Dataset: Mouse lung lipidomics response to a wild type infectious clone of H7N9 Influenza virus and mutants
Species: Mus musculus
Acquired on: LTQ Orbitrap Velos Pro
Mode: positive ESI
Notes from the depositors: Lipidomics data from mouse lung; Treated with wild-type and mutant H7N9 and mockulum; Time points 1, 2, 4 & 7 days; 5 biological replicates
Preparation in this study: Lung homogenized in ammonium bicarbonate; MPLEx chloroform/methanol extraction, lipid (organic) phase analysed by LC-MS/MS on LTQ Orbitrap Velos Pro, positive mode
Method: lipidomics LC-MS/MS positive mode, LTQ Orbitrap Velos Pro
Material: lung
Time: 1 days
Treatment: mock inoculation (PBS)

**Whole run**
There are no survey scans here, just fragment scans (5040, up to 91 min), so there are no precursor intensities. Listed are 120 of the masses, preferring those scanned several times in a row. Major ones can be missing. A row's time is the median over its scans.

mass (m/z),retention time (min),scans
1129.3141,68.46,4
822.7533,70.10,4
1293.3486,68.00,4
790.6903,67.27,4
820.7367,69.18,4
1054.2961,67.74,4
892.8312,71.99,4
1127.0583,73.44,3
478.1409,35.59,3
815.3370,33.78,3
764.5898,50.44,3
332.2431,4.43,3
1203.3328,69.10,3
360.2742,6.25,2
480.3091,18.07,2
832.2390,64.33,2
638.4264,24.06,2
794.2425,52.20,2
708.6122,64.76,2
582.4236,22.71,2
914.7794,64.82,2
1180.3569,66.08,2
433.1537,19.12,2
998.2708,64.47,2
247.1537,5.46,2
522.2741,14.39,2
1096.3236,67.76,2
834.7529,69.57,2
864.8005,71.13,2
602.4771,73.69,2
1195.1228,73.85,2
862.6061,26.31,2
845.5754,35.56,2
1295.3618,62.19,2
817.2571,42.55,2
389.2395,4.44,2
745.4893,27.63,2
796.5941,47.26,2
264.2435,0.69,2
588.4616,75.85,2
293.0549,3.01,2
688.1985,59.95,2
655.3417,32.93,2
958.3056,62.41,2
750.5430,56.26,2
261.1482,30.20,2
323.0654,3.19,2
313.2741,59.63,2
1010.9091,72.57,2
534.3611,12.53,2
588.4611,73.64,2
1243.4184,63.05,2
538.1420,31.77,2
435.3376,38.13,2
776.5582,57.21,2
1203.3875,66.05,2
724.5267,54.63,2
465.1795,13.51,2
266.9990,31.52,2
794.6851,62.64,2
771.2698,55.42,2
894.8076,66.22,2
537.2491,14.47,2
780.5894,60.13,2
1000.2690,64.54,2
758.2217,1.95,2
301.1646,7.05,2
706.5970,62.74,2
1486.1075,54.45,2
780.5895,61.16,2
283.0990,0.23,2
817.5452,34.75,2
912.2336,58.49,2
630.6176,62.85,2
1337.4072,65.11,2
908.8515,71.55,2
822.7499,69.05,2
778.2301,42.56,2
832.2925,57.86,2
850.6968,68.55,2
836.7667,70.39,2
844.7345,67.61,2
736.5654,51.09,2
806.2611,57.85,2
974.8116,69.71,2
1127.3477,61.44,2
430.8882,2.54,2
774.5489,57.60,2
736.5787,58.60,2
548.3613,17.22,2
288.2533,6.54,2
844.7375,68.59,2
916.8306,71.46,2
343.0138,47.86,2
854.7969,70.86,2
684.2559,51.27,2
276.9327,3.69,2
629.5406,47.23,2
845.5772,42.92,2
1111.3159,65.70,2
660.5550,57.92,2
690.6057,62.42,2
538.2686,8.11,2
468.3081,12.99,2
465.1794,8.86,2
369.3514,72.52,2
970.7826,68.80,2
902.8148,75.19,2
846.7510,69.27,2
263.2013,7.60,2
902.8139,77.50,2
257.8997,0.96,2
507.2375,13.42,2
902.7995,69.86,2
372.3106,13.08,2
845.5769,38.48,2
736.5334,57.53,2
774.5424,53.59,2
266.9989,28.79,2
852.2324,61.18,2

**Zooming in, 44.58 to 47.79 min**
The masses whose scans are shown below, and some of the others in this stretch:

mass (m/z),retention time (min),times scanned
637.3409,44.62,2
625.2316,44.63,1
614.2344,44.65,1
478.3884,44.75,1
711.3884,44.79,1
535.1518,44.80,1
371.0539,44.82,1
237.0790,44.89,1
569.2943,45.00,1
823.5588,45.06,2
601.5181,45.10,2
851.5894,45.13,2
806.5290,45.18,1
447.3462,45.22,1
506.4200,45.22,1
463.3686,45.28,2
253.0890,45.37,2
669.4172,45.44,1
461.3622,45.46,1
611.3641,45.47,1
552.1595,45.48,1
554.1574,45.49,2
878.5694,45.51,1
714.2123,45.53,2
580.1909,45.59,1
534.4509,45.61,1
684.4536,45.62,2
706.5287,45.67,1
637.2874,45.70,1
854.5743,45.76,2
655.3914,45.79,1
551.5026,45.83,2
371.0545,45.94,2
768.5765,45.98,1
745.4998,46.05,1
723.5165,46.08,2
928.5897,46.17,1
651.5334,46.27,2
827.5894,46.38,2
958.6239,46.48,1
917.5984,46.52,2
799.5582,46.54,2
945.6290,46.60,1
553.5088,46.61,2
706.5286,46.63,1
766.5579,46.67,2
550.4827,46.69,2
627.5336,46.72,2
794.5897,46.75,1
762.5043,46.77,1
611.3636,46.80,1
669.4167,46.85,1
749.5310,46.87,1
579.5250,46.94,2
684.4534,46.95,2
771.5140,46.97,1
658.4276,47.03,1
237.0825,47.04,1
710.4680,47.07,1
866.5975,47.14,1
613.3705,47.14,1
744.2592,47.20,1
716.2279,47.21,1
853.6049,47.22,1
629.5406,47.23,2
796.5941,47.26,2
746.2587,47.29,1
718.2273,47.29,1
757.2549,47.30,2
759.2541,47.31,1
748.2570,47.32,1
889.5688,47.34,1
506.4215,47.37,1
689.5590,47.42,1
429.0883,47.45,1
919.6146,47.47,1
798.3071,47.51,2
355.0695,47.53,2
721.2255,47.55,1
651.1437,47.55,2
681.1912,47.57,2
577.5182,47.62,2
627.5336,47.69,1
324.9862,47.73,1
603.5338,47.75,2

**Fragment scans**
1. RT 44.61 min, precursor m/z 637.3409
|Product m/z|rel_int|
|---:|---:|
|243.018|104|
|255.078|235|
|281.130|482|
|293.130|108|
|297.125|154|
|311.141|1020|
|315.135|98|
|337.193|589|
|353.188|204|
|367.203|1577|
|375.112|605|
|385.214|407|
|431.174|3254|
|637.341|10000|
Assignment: Formula candidates: C34H55O7P2+, score 0.55. If right, neutral C34H54O7P2, [M+H]+. Assuming C34H55O7P2+: fragments: 431.174 C20H33O6P2+, 375.112 C16H25O6P2+, 367.203 C20H32O4P+, 353.188 C19H30O4P+, 337.193 C19H30O3P+, 311.141 C16H24O4P+, 297.125 C15H22O4P+, 281.130 C15H22O3P+, 255.078 C12H16O4P+. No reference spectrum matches.

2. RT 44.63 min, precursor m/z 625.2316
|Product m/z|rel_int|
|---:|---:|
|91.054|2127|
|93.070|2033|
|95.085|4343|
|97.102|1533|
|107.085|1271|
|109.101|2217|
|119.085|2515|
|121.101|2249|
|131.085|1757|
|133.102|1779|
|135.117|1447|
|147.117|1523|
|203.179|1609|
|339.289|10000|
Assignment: Formula candidates: C26H41O17+, score 0.78. If right, neutral C26H40O17, [M+H]+. Assuming C26H41O17+: fragment formulas: 203.179 C15H23+, 147.117 C11H15+, 135.117 C10H15+, 133.102 C10H13+, 131.085 C10H11+, 121.101 C9H13+, 119.085 C9H11+, 109.101 C8H13+, 107.085 C8H11+, 97.102 C7H13+, 95.085 C7H11+, 93.070 C7H9+, 91.054 C7H7+. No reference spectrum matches.

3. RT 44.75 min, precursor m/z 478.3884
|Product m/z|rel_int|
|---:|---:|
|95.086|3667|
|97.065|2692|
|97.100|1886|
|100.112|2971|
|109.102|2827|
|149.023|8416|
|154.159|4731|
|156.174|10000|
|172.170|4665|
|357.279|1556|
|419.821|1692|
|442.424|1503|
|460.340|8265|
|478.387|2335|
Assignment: Best ion formula, uncertain: C29H52NO4+. This scan alone may not settle the call. Confidence 0.83.
Assigned peaks:
  95.086: C7H11+
  97.065: C6H9O+
  97.100: C7H13+
  109.102: C8H13+
  149.023: C8H5O3+
  154.159: C10H20N+
  156.174: C10H22N+
  172.170: C10H22NO+
  478.387: precursor

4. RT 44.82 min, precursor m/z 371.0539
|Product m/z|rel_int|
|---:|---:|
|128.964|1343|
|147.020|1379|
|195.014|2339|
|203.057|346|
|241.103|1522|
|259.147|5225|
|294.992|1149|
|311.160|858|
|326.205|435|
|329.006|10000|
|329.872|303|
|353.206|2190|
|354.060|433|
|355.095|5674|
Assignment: Likely metal adduct ion. This scan alone may not settle the call. Confidence 0.76.

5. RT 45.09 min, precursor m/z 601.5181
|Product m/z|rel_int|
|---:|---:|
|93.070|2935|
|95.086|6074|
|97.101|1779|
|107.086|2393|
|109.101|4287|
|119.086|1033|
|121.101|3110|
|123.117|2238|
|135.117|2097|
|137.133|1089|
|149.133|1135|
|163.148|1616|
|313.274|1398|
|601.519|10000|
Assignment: Likely formula C39H70O5 ([M+H-H2O]+, ion C39H69O4+). Confidence 0.96. Likely class: Glycerolipids.
Assigned peaks:
  93.070: C7H9+
  95.086: C7H11+
  97.101: C7H13+
  107.086: C8H11+
  109.101: C8H13+
  119.086: C9H11+
  121.101: C9H13+
  123.117: C9H15+
  135.117: C10H15+
  137.133: C10H17+
  149.133: C11H17+
  163.148: C12H19+
  313.274: C19H37O3+
  601.519: precursor

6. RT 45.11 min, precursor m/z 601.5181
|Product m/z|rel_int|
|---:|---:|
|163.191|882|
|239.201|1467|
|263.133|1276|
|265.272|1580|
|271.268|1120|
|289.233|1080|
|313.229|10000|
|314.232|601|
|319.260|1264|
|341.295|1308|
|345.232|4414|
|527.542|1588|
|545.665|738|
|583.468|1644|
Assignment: The ion is C39H69O4+. This scan alone may not settle the call. Some main peaks are unassigned, so the spectrum may be mixed.

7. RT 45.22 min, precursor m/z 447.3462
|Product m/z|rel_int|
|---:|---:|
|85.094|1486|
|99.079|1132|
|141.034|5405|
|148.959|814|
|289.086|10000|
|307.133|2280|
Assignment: Best ion formula, uncertain: C28H47O4+. Some main peaks are unassigned, so the spectrum may be mixed.

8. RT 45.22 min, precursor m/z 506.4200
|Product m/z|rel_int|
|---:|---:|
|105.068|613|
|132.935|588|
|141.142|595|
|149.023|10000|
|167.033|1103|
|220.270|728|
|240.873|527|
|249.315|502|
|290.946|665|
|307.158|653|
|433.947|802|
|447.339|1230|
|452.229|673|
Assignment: Best ion formula, uncertain: C31H56NO4+. Confidence 0.82.
Assigned peaks:
  149.023: C8H5O3+
  167.033: C8H7O4+

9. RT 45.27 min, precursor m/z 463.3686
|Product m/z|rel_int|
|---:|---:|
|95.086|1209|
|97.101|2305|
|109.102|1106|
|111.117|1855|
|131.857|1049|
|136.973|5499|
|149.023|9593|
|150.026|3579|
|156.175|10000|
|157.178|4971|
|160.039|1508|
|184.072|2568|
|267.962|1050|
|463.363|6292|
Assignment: Fragments with one fitting formula: 156.175 C10H22N+, 111.117 C8H15+, 109.102 C8H13+, 97.101 C7H13+, 95.086 C7H11+. No formula scored well. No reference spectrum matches.

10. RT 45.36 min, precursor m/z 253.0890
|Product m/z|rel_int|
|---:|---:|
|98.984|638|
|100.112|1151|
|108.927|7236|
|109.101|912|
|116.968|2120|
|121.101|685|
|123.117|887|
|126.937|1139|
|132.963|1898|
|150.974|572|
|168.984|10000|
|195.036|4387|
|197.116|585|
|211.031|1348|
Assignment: Fragments with one fitting formula: 123.117 C9H15+, 121.101 C9H13+, 109.101 C8H13+. No formula scored well. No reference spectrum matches.

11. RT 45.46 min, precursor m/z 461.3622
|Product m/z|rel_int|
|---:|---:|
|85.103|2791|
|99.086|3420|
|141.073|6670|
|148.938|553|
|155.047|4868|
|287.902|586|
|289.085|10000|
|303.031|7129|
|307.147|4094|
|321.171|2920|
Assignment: Best ion formula, uncertain: C29H49O4+. This ion alone may not settle the call. Some main peaks are unassigned, so the spectrum may be mixed.

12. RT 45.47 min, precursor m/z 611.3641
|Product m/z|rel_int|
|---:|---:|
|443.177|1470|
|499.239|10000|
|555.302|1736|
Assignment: Best ion formula, uncertain: C40H52O3P+. Confidence 0.66. Likely class: Benzene and substituted derivatives.
Assigned peaks:
  443.177: C28H28O3P+
  499.239: C32H36O3P+
  555.302: C36H44O3P+ loss of C4H8
Possible structures for C40H51O3P [M+H]+ (probability):
  CC(C)(C)c1ccc(OP(Oc2ccc(-c3ccccc3)cc2)Oc2ccc(C(C)(C)C)cc2C(C)(C)C)c(C(C)(C)C)c1 (in silico), p=0.10
  none of these, p=0.90

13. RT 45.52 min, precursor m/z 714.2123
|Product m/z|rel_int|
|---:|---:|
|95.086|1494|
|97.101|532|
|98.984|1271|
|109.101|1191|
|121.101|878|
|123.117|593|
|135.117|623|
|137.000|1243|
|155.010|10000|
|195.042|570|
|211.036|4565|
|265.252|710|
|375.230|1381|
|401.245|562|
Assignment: Fragments with one fitting formula: 135.117 C10H15+, 123.117 C9H15+, 121.101 C9H13+, 109.101 C8H13+, 97.101 C7H13+, 95.086 C7H11+. No formula scored well. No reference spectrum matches.

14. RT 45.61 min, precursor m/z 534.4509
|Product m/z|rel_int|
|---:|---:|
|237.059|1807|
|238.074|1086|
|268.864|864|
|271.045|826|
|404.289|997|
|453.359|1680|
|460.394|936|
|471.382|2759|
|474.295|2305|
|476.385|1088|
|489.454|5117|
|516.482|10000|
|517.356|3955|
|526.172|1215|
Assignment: Best ion formula, uncertain: C33H60NO4+.

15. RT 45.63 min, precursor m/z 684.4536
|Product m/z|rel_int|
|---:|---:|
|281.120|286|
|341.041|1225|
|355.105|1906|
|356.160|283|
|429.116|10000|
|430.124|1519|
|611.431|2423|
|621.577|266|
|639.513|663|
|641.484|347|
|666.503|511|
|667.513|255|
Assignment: Likely siloxane background ion. This scan alone may not settle the call. Confidence 0.93.

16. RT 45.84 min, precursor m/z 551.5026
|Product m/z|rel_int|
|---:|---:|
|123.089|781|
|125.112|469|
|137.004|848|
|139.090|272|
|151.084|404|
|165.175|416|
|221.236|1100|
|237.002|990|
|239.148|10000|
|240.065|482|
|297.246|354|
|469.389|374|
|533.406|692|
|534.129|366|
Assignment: The ion is C35H67O4+. This scan alone may not settle the call.

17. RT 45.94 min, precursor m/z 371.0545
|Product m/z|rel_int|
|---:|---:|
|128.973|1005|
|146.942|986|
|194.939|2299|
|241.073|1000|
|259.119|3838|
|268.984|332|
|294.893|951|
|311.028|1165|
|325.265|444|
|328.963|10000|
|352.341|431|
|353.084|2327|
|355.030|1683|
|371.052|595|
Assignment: Likely metal adduct ion. This scan alone may not settle the call. Confidence 0.76.

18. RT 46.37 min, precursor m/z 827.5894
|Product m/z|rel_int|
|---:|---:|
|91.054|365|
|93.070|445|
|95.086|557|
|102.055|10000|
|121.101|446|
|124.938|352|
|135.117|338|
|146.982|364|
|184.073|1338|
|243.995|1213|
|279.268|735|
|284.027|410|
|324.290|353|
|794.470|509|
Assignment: Fragments with one fitting formula: 102.055 C4H8NO2+, 95.086 C7H11+. No formula scored well. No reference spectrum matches.

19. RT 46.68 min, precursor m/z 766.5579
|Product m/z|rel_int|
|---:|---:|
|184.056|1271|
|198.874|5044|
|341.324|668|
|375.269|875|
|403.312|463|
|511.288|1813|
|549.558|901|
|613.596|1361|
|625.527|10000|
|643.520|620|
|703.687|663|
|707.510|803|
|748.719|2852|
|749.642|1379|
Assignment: Best ion formula, uncertain: C40H81NO10P+.

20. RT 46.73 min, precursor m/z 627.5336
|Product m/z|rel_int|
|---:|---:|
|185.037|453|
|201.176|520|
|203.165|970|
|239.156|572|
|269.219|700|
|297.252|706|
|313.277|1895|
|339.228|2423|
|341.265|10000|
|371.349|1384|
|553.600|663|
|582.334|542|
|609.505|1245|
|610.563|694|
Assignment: The ion is C41H71O4+. This scan alone may not settle the call. Some main peaks are unassigned, so the spectrum may be mixed.

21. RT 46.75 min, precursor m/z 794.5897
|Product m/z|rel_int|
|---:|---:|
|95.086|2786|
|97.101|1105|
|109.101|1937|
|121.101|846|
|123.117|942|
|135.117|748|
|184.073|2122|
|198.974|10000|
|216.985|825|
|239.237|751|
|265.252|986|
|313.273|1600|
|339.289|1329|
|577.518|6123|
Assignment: Best ion formula, uncertain: C42H85NO10P+. Confidence 0.69.
Assigned peaks:
  95.086: C7H11+
  97.101: C7H13+
  109.101: C8H13+
  121.101: C9H13+
  123.117: C9H15+
  135.117: C10H15+
  184.073: C5H15NO4P+
  239.237: C16H31O+
  265.252: C18H33O+
  313.273: C19H37O3+
  339.289: C21H39O3+
  577.518: C37H69O4+

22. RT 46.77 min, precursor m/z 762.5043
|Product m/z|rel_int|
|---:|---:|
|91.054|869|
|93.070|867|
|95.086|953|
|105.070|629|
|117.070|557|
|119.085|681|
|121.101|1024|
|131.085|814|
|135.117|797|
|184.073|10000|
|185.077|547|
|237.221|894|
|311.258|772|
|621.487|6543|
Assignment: The ion is C43H73NO8P+. Confidence 1.00. Likely class: Glycerophospholipids.
Assigned peaks:
  91.054: C7H7+
  93.070: C7H9+
  95.086: C7H11+
  105.070: C8H9+
  117.070: C9H9+
  119.085: C9H11+
  121.101: C9H13+
  131.085: C10H11+
  135.117: C10H15+
  184.073: C5H15NO4P+
  237.221: C16H29O+
  311.258: C19H35O3+
  621.487: C41H65O4+

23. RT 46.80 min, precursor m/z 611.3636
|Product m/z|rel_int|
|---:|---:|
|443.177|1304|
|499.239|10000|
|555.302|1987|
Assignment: Best ion formula, uncertain: C40H52O3P+. Confidence 0.66.
Assigned peaks:
  443.177: C28H28O3P+
  499.239: C32H36O3P+
  555.302: C36H44O3P+ loss of C4H8
Possible structures for C40H51O3P [M+H]+ (probability):
  CC(C)(C)c1ccc(OP(Oc2ccc(-c3ccccc3)cc2)Oc2ccc(C(C)(C)C)cc2C(C)(C)C)c(C(C)(C)C)c1 (in silico), p=0.10
  none of these, p=0.90

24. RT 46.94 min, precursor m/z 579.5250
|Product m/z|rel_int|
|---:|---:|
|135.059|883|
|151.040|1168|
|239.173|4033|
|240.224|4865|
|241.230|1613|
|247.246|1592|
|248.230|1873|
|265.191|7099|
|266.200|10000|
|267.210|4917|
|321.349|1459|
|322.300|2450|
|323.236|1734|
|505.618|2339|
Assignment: No formula scored well. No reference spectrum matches.

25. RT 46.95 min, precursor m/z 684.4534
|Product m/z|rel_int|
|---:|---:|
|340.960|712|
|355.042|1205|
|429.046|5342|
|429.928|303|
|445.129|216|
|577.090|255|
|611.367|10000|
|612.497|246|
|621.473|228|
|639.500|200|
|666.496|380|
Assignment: Likely siloxane background ion. This scan alone may not settle the call. Confidence 0.93.

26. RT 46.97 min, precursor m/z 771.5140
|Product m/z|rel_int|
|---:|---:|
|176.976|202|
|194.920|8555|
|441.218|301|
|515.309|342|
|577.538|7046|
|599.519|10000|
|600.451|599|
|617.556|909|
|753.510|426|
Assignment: Best ion formula, uncertain: C40H77NaO10P+. This ion alone may not settle the call.

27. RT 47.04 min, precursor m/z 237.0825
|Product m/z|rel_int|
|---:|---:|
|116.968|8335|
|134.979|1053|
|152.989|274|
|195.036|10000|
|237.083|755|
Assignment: Likely inorganic or metal-containing ion. Confidence 0.93.

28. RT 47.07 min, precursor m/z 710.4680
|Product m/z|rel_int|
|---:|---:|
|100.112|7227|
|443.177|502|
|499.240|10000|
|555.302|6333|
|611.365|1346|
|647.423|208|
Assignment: Formula candidates: C35H68NO13+, score 0.59. Assuming C35H68NO13+: peaks explained: 611.365 C29H55O13+, 555.302 C25H47O13+, 499.240 C21H39O13+, 443.177 C17H31O13+. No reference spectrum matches.

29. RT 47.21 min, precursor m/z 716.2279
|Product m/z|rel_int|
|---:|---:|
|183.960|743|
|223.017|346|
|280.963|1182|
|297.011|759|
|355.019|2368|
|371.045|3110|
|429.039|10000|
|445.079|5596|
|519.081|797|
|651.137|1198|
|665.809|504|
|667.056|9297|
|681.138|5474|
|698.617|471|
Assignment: Likely siloxane background ion. This scan alone may not settle the call. Confidence 0.93.

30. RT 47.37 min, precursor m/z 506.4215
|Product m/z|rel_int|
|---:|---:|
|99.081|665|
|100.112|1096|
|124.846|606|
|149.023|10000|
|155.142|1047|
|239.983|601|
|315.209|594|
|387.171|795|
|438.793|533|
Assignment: Fragments with one fitting formula: 100.112 C6H14N+, 99.081 C6H11O+. No formula scored well. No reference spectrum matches.

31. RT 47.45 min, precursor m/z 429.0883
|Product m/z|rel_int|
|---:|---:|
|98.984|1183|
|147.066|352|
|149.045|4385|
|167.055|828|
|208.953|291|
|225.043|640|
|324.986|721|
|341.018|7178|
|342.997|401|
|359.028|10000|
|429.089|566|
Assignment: Likely siloxane background ion. Confidence 0.95.

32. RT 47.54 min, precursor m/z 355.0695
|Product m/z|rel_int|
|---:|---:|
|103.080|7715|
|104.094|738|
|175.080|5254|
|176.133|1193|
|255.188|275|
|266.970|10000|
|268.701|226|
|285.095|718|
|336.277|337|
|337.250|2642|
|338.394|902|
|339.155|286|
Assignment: Likely siloxane background ion. This scan alone may not settle the call. Confidence 0.93.

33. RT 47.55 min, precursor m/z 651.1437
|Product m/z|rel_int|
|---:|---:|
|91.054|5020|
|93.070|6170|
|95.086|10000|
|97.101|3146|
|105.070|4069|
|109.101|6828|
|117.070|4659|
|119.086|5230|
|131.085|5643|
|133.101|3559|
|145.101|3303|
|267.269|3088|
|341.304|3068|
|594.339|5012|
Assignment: Fragments with one fitting formula: 145.101 C11H13+, 133.101 C10H13+, 131.085 C10H11+, 119.086 C9H11+, 117.070 C9H9+, 109.101 C8H13+, 105.070 C8H9+, 97.101 C7H13+, 95.086 C7H11+, 93.070 C7H9+, 91.054 C7H7+. Commonly read as 91.054 (benzyl or tropylium), though other structures fit. No formula scored well. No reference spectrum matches.

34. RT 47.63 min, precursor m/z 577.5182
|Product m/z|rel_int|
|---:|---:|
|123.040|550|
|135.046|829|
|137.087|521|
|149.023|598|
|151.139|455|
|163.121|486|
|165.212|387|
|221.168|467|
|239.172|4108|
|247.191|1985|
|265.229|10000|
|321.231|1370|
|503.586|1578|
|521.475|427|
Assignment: The ion is C37H69O4+. This scan alone may not settle the call.

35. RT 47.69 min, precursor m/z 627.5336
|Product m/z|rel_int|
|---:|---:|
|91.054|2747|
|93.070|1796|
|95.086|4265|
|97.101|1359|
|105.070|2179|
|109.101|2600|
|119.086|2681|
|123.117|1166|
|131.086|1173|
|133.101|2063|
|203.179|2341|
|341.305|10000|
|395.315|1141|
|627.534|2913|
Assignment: Likely formula C41H72O5 ([M+H-H2O]+, ion C41H71O4+). Confidence 0.95. Likely class: Glycerolipids.
Assigned peaks:
  91.054: C7H7+
  93.070: C7H9+
  95.086: C7H11+
  97.101: C7H13+
  105.070: C8H9+
  109.101: C8H13+
  119.086: C9H11+
  123.117: C9H15+
  131.086: C10H11+
  133.101: C10H13+
  203.179: C15H23+
  341.305: C21H41O3+
  395.315: C24H43O4+
  627.534: precursor

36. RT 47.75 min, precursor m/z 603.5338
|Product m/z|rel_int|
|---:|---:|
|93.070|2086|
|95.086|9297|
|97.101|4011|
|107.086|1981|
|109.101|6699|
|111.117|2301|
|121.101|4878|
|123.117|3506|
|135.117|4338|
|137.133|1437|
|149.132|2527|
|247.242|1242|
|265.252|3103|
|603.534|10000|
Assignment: Likely formula C39H72O5 ([M+H-H2O]+, ion C39H71O4+). Confidence 0.91. Likely class: Glycerolipids.
Assigned peaks:
  93.070: C7H9+
  95.086: C7H11+
  97.101: C7H13+
  107.086: C8H11+
  109.101: C8H13+
  111.117: C8H15+
  121.101: C9H13+
  123.117: C9H15+
  135.117: C10H15+
  137.133: C10H17+
  149.132: C11H17+
  247.242: C18H31+
  265.252: C18H33O+
  603.534: precursor

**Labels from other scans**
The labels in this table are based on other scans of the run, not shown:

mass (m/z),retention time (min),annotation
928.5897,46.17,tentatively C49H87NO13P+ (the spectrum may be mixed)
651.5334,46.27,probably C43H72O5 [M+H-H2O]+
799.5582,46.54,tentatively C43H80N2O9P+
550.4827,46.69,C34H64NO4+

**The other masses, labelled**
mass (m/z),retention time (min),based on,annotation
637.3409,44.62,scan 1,unknown
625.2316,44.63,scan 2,unknown
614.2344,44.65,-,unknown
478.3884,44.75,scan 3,tentatively C29H52NO4+
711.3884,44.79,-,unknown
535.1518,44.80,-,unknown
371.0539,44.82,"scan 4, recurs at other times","probably a metal adduct ion (perhaps background, or a peak's tail)"
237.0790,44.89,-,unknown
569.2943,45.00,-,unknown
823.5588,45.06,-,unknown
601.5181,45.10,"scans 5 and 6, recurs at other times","probably C39H70O5 [M+H-H2O]+ (perhaps background, or a peak's tail)"
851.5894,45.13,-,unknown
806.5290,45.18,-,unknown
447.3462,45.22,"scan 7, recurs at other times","tentatively C28H47O4+ (the spectrum may be mixed) (perhaps background, or a peak's tail)"
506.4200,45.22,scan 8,tentatively C31H56NO4+
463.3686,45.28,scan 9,unknown
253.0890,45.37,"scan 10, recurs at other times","unknown (perhaps background, or a peak's tail)"
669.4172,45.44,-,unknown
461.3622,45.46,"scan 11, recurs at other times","tentatively C29H49O4+ (the spectrum may be mixed) (perhaps background, or a peak's tail)"
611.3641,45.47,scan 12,tentatively C40H52O3P+
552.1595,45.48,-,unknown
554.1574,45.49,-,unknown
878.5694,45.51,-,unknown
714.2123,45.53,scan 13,unknown
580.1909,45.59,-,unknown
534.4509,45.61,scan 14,tentatively C33H60NO4+
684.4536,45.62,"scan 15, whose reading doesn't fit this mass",unknown
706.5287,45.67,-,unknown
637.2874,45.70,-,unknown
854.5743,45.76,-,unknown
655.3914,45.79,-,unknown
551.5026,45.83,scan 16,probably C35H67O4+
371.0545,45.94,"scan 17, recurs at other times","probably a metal adduct ion (perhaps background, or a peak's tail)"
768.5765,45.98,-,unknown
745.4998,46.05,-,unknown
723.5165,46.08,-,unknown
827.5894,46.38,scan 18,unknown
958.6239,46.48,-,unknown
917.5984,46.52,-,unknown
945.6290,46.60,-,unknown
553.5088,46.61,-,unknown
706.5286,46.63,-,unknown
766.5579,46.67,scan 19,tentatively C40H81NO10P+
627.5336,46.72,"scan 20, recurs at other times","probably C41H71O4+ (the spectrum may be mixed) (perhaps background, or a peak's tail)"
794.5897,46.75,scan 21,tentatively C42H85NO10P+
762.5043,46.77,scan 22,C43H73NO8P+
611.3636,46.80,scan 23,tentatively C40H52O3P+
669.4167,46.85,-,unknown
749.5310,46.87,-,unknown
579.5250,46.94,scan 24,unknown
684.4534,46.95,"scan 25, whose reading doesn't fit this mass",unknown
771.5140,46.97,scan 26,tentatively C40H77NaO10P+
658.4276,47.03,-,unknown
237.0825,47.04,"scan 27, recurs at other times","probably an inorganic or metal-containing ion (perhaps background, or a peak's tail)"
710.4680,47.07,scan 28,unknown
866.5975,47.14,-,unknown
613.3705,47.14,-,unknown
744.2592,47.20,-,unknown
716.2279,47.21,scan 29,probably a siloxane background ion
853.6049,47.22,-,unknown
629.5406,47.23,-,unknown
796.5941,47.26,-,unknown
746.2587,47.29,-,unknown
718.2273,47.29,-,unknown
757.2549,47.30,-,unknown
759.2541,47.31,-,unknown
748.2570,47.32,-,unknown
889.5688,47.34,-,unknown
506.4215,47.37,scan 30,unknown
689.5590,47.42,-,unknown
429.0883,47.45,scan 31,probably a siloxane background ion
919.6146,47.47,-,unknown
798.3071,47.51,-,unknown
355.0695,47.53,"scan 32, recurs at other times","probably a siloxane background ion (perhaps background, or a peak's tail)"
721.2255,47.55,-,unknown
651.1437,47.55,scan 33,unknown
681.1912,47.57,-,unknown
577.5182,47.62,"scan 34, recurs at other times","probably C37H69O4+ (perhaps background, or a peak's tail)"
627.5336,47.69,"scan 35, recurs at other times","probably C41H72O5 [M+H-H2O]+ (perhaps background, or a peak's tail)"
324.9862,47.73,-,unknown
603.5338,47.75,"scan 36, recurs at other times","probably C39H72O5 [M+H-H2O]+ (perhaps background, or a peak's tail)"